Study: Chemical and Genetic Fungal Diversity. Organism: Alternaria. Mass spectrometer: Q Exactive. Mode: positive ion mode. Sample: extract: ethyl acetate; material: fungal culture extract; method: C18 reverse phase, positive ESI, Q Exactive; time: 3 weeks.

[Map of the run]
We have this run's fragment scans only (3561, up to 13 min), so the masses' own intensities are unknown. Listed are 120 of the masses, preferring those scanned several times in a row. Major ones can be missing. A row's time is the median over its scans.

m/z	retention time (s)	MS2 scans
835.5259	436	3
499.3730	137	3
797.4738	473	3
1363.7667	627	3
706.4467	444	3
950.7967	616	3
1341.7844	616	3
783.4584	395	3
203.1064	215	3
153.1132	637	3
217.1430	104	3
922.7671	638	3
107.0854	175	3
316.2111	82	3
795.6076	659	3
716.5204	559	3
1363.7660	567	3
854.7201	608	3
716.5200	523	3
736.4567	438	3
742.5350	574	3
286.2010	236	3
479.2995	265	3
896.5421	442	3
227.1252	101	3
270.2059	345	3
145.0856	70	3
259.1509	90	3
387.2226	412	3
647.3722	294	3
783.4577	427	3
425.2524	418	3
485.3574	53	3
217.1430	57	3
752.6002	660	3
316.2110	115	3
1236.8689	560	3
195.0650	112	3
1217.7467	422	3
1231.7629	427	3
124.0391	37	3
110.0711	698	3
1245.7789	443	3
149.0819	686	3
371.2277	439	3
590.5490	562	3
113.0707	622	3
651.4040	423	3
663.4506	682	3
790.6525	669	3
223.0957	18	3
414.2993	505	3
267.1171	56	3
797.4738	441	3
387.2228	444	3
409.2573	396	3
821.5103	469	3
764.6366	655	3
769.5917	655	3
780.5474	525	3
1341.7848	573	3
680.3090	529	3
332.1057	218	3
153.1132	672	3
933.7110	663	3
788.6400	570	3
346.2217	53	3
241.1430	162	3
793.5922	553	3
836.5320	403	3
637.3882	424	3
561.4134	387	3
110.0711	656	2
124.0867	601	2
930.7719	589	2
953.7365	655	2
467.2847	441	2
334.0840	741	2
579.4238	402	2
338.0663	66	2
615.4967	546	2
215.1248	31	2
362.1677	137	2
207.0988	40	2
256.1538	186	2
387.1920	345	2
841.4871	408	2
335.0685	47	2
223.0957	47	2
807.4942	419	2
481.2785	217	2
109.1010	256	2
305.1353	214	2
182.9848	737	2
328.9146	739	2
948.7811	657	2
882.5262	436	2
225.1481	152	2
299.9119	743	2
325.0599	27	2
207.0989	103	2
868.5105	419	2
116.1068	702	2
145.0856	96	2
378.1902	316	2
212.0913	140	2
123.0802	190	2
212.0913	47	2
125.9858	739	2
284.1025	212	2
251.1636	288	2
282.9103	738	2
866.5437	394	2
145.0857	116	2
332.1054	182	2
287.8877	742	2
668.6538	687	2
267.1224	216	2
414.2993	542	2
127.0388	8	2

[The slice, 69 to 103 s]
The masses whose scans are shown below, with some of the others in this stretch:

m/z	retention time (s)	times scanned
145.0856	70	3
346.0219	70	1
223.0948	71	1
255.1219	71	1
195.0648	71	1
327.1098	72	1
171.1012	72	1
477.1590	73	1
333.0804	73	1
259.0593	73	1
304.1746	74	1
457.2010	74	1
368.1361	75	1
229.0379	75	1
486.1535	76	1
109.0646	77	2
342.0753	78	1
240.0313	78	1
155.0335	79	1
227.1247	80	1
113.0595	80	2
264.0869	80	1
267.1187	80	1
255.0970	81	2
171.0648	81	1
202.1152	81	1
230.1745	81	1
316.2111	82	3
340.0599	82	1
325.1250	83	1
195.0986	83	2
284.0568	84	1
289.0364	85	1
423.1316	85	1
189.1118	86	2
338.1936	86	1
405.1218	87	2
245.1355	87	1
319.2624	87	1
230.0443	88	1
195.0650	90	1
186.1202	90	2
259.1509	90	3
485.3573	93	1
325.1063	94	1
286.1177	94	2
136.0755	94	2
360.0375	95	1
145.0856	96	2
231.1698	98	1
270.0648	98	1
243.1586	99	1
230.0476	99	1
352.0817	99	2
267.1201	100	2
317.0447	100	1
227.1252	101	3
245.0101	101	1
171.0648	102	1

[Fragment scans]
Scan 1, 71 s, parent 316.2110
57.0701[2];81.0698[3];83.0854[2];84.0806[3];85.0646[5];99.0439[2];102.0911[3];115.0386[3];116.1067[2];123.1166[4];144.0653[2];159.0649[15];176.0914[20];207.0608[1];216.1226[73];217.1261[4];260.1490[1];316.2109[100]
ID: [M+H]+ of C16H29NO5; best candidate, uncertain: COC(=O)CCC(=O)OCCN1C(C)(C)CC(O)CC1(C)C.
Peak formulas, by exact mass: 316.2109 = precursor | 216.1226 = C10H18NO4+ | 176.0914 = C7H14NO4+ | 159.0649 = C7H11O4+ | 123.1166 = C9H15+ | 115.0386 = C5H7O3+ | 102.0911 = C5H12NO+ | 85.0646 = C5H9O+ | 84.0806 = C5H10N+ | 81.0698 = C6H9+
Chance of each structure for C16H29NO5 [M+H]+: COC(=O)CCC(=O)OCCN1C(C)(C)CC(O)CC1(C)C (66%) | C=C(CC(=O)OC)OOCCN1C(C)(C)CC(O)CC1(C)C (6%) | COC(=O)CCC(=O)OCCN1C(C)(C)CCC(O)C1(C)C (3%) | none of these (25%)

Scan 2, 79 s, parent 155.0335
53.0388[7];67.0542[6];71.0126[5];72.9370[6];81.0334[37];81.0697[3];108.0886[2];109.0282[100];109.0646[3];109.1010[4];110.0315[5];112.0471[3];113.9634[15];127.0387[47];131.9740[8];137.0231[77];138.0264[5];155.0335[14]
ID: C7H7O4+; most likely C7H6O4 as [M+H]+. No structure assigned.
Peak formulas, by exact mass: 155.0335 = precursor | 137.0231 = C7H5O3+ (loss of H2O) | 127.0387 = C6H7O3+ (loss of CO) | 109.0282 = C6H5O2+ (loss of CH2O2) | 81.0334 = C5H5O+ (loss of C2H2O3) | 71.0126 = C3H3O2+ (loss of C4H4O2) | 67.0542 = C5H7+ (loss of C2O4) | 53.0388 = C4H5+

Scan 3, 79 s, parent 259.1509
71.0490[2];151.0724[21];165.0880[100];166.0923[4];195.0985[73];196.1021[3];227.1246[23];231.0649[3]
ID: C9H19N6O3+; most likely C9H18N6O3 as [M+H]+. No structure assigned. Likely class: Triazines.
Peak formulas, by exact mass: 227.1246 = C8H15N6O2+ (loss of CH4O) | 195.0985 = C7H11N6O+ | 165.0880 = C6H9N6+
Chance of each structure for C9H18N6O3 [M+H]+: COCNc1nc(NCOC)nc(NCOC)n1 (45%) | COCNc1nc(N)nc(N(COC)COC)n1 (24%) | none of these (31%)

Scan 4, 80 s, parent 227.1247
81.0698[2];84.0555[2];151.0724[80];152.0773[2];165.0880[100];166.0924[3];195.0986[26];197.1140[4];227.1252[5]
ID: Precursor loses CH4O to 195.0986. Formula candidates: C10H20NaO4+ 0.13. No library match.

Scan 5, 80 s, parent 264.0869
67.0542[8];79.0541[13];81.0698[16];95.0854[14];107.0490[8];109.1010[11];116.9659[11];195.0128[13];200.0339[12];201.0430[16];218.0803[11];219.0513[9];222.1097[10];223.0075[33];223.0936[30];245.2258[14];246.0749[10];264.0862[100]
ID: Ion formula probably C13H14NO5+. This scan alone may not settle the call.

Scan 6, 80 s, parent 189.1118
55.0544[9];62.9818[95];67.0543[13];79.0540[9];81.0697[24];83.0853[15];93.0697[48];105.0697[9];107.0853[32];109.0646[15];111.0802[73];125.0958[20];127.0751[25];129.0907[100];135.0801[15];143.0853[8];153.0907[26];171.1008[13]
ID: C9H17O4+; most likely C9H16O4 as [M+H]+. No structure assigned.
Peak formulas, by exact mass: 171.1008 = C9H15O3+ (loss of H2O) | 153.0907 = C9H13O2+ (loss of 2 H2O) | 135.0801 = C9H11O+ (loss of 3 H2O) | 129.0907 = C7H13O2+ (loss of C2H4O2) | 127.0751 = C7H11O2+ (loss of C2H6O2) | 125.0958 = C8H13O+ (loss of CH2O2 + H2O) | 111.0802 = C7H11O+ (loss of C2H6O3) | 109.0646 = C7H9O+ | 107.0853 = C8H11+ | 105.0697 = C8H9+ | 93.0697 = C7H9+ | 83.0853 = C6H11+ | 81.0697 = C6H9+ | 79.0540 = C6H7+ | 67.0543 = C5H7+ | 55.0544 = C4H7+

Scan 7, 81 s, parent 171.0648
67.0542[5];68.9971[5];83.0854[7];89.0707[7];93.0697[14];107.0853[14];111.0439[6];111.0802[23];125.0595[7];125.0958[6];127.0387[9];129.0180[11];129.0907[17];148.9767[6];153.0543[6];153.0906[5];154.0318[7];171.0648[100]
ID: C8H11O4+; most likely C8H10O4 as [M+H]+. No structure assigned.
Peak formulas, by exact mass: 171.0648 = precursor | 153.0543 = C8H9O3+ (loss of H2O) | 129.0180 = C5H5O4+ (loss of C3H6) | 127.0387 = C6H7O3+ (loss of C2H4O) | 125.0595 = C7H9O2+ (loss of CH2O2) | 111.0439 = C6H7O2+ (loss of C2H4O2) | 93.0697 = C7H9+ (loss of CH2O4) | 83.0854 = C6H11+ (loss of C2O4) | 68.9971 = C3HO2+ | 67.0542 = C5H7+

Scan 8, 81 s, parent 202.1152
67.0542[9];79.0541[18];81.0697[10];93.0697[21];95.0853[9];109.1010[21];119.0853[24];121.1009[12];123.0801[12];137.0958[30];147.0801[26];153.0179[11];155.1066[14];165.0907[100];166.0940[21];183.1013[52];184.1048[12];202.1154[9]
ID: C10H17O4+; most likely C10H16O4 as [M+H]+. No structure assigned. What was isolated is the M+1 isotope of that ion.

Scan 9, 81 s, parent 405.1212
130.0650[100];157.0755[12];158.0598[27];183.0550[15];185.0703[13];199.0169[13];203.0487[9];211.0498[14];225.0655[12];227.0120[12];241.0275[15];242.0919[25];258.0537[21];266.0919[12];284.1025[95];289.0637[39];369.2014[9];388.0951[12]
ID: C18H21N4O5S+; most likely C18H20N4O5S as [M+H]+. No structure assigned.
Peak formulas, by exact mass: 388.0951 = C18H18N3O5S+ (loss of NH3) | 289.0637 = C14H13N2O3S+ | 284.1025 = C15H14N3O3+ | 266.0919 = C15H12N3O2+ | 242.0919 = C13H12N3O2+ | 158.0598 = C10H8NO+ | 157.0755 = C10H9N2+ | 130.0650 = C9H8N+

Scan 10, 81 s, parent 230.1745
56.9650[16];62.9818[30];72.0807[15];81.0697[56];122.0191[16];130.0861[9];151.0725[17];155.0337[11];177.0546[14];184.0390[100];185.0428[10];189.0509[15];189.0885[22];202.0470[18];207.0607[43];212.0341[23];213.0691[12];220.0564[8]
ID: Ion formula probably C12H24NO3+. Much of the strong signal is not assigned to this ion.

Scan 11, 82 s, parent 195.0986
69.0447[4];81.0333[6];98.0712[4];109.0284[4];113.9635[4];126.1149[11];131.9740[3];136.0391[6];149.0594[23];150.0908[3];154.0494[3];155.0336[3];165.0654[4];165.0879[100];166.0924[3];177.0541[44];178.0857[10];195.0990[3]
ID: Ion formula probably C9H16NaO3+. This scan alone may not settle the call.
Peak formulas, by exact mass: 195.0990 = precursor | 165.0879 = C8H14NaO2+ (loss of CH2O) | 81.0333 = C5H5O+

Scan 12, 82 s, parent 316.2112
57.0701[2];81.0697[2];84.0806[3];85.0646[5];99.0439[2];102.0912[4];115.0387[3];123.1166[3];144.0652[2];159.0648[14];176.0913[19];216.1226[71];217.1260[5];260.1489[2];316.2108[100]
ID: [M+H]+ of C16H29NO5; best candidate, uncertain: COC(=O)CCC(=O)OCCN1C(C)(C)CC(O)CC1(C)C.
Peak formulas, by exact mass: 316.2108 = precursor | 216.1226 = C10H18NO4+ | 176.0913 = C7H14NO4+ | 159.0648 = C7H11O4+ | 123.1166 = C9H15+ | 115.0387 = C5H7O3+ | 102.0912 = C5H12NO+ | 85.0646 = C5H9O+
Chance of each structure for C16H29NO5 [M+H]+: COC(=O)CCC(=O)OCCN1C(C)(C)CC(O)CC1(C)C (66%) | C=C(CC(=O)OC)OOCCN1C(C)(C)CC(O)CC1(C)C (6%) | COC(=O)CCC(=O)OCCN1C(C)(C)CCC(O)C1(C)C (3%) | none of these (25%)

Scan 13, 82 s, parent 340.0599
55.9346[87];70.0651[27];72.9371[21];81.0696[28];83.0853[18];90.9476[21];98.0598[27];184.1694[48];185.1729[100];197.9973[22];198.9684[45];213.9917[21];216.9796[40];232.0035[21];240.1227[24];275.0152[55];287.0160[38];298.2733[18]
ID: Probably not a sample metabolite as such: iron adduct ion, FeC14H20O6+.

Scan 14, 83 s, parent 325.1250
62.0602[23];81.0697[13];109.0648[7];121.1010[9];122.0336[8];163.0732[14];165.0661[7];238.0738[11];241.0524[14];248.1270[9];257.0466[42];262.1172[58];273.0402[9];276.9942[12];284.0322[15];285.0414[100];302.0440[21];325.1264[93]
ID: Precursor loses C6H10O5 to 163.0732. Small ions: 109.0648 C7H9O+, 81.0697 C6H9+, 62.0602 C2H8NO+. No formula scored well. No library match.

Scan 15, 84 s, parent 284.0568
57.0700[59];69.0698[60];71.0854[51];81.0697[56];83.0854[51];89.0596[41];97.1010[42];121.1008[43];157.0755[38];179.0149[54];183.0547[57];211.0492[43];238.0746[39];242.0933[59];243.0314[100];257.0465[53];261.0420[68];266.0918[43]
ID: Precursor loses HCN to 257.0465. Small ions: 157.0755 C10H9N2+, 89.0596 C4H9O2+, 83.0854 C6H11+, 81.0697 C6H9+, 71.0854 C5H11+, 69.0698 C5H9+, 57.0700 C4H9+. No formula scored well. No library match.

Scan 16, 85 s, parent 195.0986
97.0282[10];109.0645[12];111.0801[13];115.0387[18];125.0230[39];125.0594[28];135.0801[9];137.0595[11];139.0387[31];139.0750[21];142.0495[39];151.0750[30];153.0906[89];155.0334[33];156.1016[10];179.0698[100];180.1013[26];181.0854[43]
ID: C9H16NaO3+; most likely C9H16O3 as [M+Na]+. No structure assigned. Much of the strong signal is not assigned to this ion.

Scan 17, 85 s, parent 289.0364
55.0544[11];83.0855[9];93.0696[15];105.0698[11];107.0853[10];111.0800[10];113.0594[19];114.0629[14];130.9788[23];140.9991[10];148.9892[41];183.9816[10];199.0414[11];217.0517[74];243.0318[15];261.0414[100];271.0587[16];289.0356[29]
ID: Probably not a sample metabolite as such: iron adduct ion, FeC10H17O6+.

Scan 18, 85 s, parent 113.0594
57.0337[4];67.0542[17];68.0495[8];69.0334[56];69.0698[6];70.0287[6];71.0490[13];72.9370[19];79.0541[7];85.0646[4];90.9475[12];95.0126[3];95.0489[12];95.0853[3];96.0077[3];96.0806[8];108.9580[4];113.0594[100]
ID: Ion formula C6H9O2+; adduct and structure open. May be an in-source fragment.
Peak formulas, by exact mass: 113.0594 = precursor | 95.0489 = C6H7O+ (loss of H2O) | 85.0646 = C5H9O+ (loss of CO) | 71.0490 = C4H7O+ (loss of C2H2O) | 69.0698 = C5H9+ (loss of CO2) | 69.0334 = C4H5O+ (loss of C2H4O) | 67.0542 = C5H7+ (loss of CH2O2) | 57.0337 = C3H5O+ (loss of C3H4O)

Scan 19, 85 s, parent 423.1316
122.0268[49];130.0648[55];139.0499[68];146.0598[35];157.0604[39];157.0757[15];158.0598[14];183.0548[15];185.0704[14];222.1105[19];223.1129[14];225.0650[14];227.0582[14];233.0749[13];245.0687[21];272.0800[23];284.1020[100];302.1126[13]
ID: Ion formula probably C18H23N4O6S+. This ion alone may not settle the call.
Peak formulas, by exact mass: 302.1126 = C15H16N3O4+ | 284.1020 = C15H14N3O3+ | 245.0687 = C13H11NO4+• | 233.0749 = C12H13N2OS+ | 227.0582 = C7H15O6S+ | 223.1129 = C11H17N3S+• | 222.1105 = C10H14N4O2+• | 158.0598 = C10H8NO+ | 157.0757 = C10H9N2+ | 157.0604 = C6H9N2O3+ | 146.0598 = C9H8NO+ | 139.0499 = C6H7N2O2+ | 130.0648 = C9H8N+ | 122.0268 = C3H8NO2S+

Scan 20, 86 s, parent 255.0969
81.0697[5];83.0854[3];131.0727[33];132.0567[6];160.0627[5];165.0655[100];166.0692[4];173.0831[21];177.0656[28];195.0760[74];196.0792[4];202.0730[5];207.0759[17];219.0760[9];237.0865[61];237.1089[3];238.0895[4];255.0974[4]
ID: Ion formula C11H15N2O5+; adduct and structure open. Likely class: Benzene and substituted derivatives.
Peak formulas, by exact mass: 255.0974 = precursor | 237.0865 = C11H13N2O4+ (loss of H2O) | 219.0760 = C11H11N2O3+ (loss of 2 H2O) | 207.0759 = C10H11N2O3+ (loss of CH4O2) | 195.0760 = C9H11N2O3+ (loss of C2H4O2) | 177.0656 = C9H9N2O2+ (loss of C2H6O3) | 165.0655 = C8H9N2O2+ (loss of C3H6O3) | 131.0727 = C9H9N+• | 81.0697 = C6H9+

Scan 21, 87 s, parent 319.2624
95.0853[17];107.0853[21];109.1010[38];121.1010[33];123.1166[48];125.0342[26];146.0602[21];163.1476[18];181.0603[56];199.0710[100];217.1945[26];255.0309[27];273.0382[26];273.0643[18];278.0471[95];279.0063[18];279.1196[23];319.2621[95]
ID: Ion formula probably C21H35O2+. Much of the strong signal is not assigned to this ion.

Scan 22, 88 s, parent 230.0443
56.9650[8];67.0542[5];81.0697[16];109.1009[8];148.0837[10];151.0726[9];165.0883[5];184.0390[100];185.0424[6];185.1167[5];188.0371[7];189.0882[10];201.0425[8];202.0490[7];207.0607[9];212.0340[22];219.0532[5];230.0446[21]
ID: C12H8NO4+; most likely C12H7NO4 as [M+H]+. No structure assigned.
Peak formulas, by exact mass: 230.0446 = precursor | 202.0490 = C11H8NO3+ (loss of CO) | 184.0390 = C11H6NO2+ (loss of CH2O2)
Chance of each structure for C12H7NO4 [M+H]+: Resazurin, O=c1ccc2[n+]([O-])c3ccc(O)cc3oc-2c1 (47%) | 4-hydroxy-6H-pyrano[3,2-c]quinoline-2,5-dione, O=c1cc(O)c2c(=O)[nH]c3ccccc3c2o1 (6%) | 2-methyl-7H-furo[3,2-g]isoquinoline-4,6,9-trione, Cc1cc2c(o1)C(=O)c1c[nH]c(=O)cc1C2=O (5%) | none of these (42%)

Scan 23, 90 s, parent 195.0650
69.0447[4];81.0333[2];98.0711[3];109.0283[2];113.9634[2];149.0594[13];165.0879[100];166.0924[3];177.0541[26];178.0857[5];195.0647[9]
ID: Ion formula C10H11O4+; adduct and structure open. This scan alone may not settle the call. Much of the strong signal is not assigned to this ion.

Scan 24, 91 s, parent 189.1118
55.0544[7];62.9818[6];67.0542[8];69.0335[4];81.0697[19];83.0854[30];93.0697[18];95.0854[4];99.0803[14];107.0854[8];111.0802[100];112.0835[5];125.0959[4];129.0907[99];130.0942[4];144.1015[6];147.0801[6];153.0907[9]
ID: C9H17O4+; most likely C9H16O4 as [M+H]+. No structure assigned.
Peak formulas, by exact mass: 153.0907 = C9H13O2+ (loss of 2 H2O) | 129.0907 = C7H13O2+ (loss of C2H4O2) | 111.0802 = C7H11O+ (loss of C2H6O3) | 107.0854 = C8H11+ | 99.0803 = C6H11O+ (loss of C3H6O3) | 93.0697 = C7H9+ | 83.0854 = C6H11+ | 81.0697 = C6H9+ | 69.0335 = C4H5O+ | 67.0542 = C5H7+ | 55.0544 = C4H7+

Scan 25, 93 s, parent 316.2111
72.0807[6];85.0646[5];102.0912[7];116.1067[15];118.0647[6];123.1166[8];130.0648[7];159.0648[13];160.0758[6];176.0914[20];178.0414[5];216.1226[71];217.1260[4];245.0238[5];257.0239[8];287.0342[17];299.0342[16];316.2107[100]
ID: Tentatively COC(=O)CCC(=O)OCCN1C(C)(C)CC(O)CC1(C)C or a related isomer (C16H29NO5, [M+H]+).
Peak formulas, by exact mass: 316.2107 = precursor | 216.1226 = C10H18NO4+ | 176.0914 = C7H14NO4+ | 160.0758 = C10H10NO+ | 159.0648 = C7H11O4+ | 130.0648 = C9H8N+ | 123.1166 = C9H15+ | 118.0647 = C8H8N+ | 116.1067 = C6H14NO+ | 102.0912 = C5H12NO+ | 85.0646 = C5H9O+ | 72.0807 = C4H10N+
Chance of each structure for C16H29NO5 [M+H]+: COC(=O)CCC(=O)OCCN1C(C)(C)CC(O)CC1(C)C (28%) | C=C(CC(=O)OC)OOCCN1C(C)(C)CC(O)CC1(C)C (12%) | COC(=O)CCC(=O)OCCN1C(C)(C)CCC(O)C1(C)C (5%) | none of these (55%)

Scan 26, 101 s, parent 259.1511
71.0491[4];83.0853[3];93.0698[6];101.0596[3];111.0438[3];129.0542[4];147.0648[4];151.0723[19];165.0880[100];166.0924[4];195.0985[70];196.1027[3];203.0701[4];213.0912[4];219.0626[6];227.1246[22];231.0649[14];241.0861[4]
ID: C9H19N6O3+; most likely C9H18N6O3 as [M+H]+. No structure assigned.
Peak formulas, by exact mass: 227.1246 = C8H15N6O2+ (loss of CH4O) | 195.0985 = C7H11N6O+ | 165.0880 = C6H9N6+
Chance of each structure for C9H18N6O3 [M+H]+: COCNc1nc(NCOC)nc(NCOC)n1 (45%) | COCNc1nc(N)nc(N(COC)COC)n1 (24%) | none of these (31%)

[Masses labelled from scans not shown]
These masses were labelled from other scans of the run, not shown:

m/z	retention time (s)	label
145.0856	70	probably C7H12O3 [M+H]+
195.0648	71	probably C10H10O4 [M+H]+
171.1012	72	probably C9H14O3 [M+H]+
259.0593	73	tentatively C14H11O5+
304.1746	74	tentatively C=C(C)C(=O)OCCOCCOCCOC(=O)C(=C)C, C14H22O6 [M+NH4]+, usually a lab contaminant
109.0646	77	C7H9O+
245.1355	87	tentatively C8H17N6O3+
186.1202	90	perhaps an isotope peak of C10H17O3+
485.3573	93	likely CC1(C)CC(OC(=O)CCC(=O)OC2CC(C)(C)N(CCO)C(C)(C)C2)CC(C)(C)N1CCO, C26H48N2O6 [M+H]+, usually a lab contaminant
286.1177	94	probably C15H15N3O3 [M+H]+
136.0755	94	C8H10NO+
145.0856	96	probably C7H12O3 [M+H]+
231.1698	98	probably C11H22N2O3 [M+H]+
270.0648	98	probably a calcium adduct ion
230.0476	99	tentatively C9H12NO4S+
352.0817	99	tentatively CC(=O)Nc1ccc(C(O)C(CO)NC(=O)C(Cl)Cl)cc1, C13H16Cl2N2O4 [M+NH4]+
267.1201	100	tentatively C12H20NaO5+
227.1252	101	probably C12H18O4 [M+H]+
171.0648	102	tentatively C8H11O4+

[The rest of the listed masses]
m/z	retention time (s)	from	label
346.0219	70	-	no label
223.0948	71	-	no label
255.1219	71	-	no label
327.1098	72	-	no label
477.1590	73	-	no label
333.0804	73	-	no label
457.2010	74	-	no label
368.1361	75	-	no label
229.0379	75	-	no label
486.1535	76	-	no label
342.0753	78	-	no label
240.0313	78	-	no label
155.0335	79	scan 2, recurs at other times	probably C7H6O4 [M+H]+ (perhaps background, or a peak's tail)
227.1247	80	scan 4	no label
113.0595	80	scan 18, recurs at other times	C6H9O2+ (perhaps background, or a peak's tail)
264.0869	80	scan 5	tentatively C13H14NO5+
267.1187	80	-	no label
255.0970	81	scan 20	C11H15N2O5+
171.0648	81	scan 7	probably C8H10O4 [M+H]+
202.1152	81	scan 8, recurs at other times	perhaps an isotope peak of C10H17O4+ (perhaps background, or a peak's tail)
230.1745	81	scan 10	tentatively C12H24NO3+ (the spectrum may be mixed)
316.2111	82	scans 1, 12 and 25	tentatively COC(=O)CCC(=O)OCCN1C(C)(C)CC(O)CC1(C)C, C16H29NO5 [M+H]+, usually a lab contaminant
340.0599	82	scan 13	probably an iron adduct ion
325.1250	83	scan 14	no label
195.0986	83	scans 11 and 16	probably C9H16O3 [M+Na]+ (the spectrum may be mixed)
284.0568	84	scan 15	no label
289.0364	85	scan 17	probably an iron adduct ion
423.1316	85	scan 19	tentatively C18H23N4O6S+
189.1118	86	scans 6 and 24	probably C9H16O4 [M+H]+
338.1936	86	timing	probably [M+Na]+ of the molecule that gives 316.2111 (tentatively COC(=O)CCC(=O)OCCN1C(C)(C)CC(O)CC1(C)C), usually a lab contaminant
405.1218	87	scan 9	probably C18H20N4O5S [M+H]+
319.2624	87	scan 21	tentatively C21H35O2+ (the spectrum may be mixed)
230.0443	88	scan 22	probably C12H7NO4 [M+H]+
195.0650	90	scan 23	probably C10H11O4+ (the spectrum may be mixed)
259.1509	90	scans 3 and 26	probably C9H18N6O3 [M+H]+
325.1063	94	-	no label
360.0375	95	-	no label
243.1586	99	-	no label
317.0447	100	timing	probably [M+H-H2O]+ of the molecule that gives 352.0817 (tentatively CC(=O)Nc1ccc(C(O)C(CO)NC(=O)C(Cl)Cl)cc1)
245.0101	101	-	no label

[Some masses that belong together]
- At 82 s, 2 masses probably come from one molecule, tentatively COC(=O)CCC(=O)OCCN1C(C)(C)CC(O)CC1(C)C (C16H29NO5), usually a lab contaminant: 316.2111 [M+H]+ and 338.1936 [M+Na]+.
- At 99 s, 2 masses probably come from one molecule, tentatively CC(=O)Nc1ccc(C(O)C(CO)NC(=O)C(Cl)Cl)cc1 (C13H16Cl2N2O4): 352.0817 [M+NH4]+ and 317.0447 [M+H-H2O]+.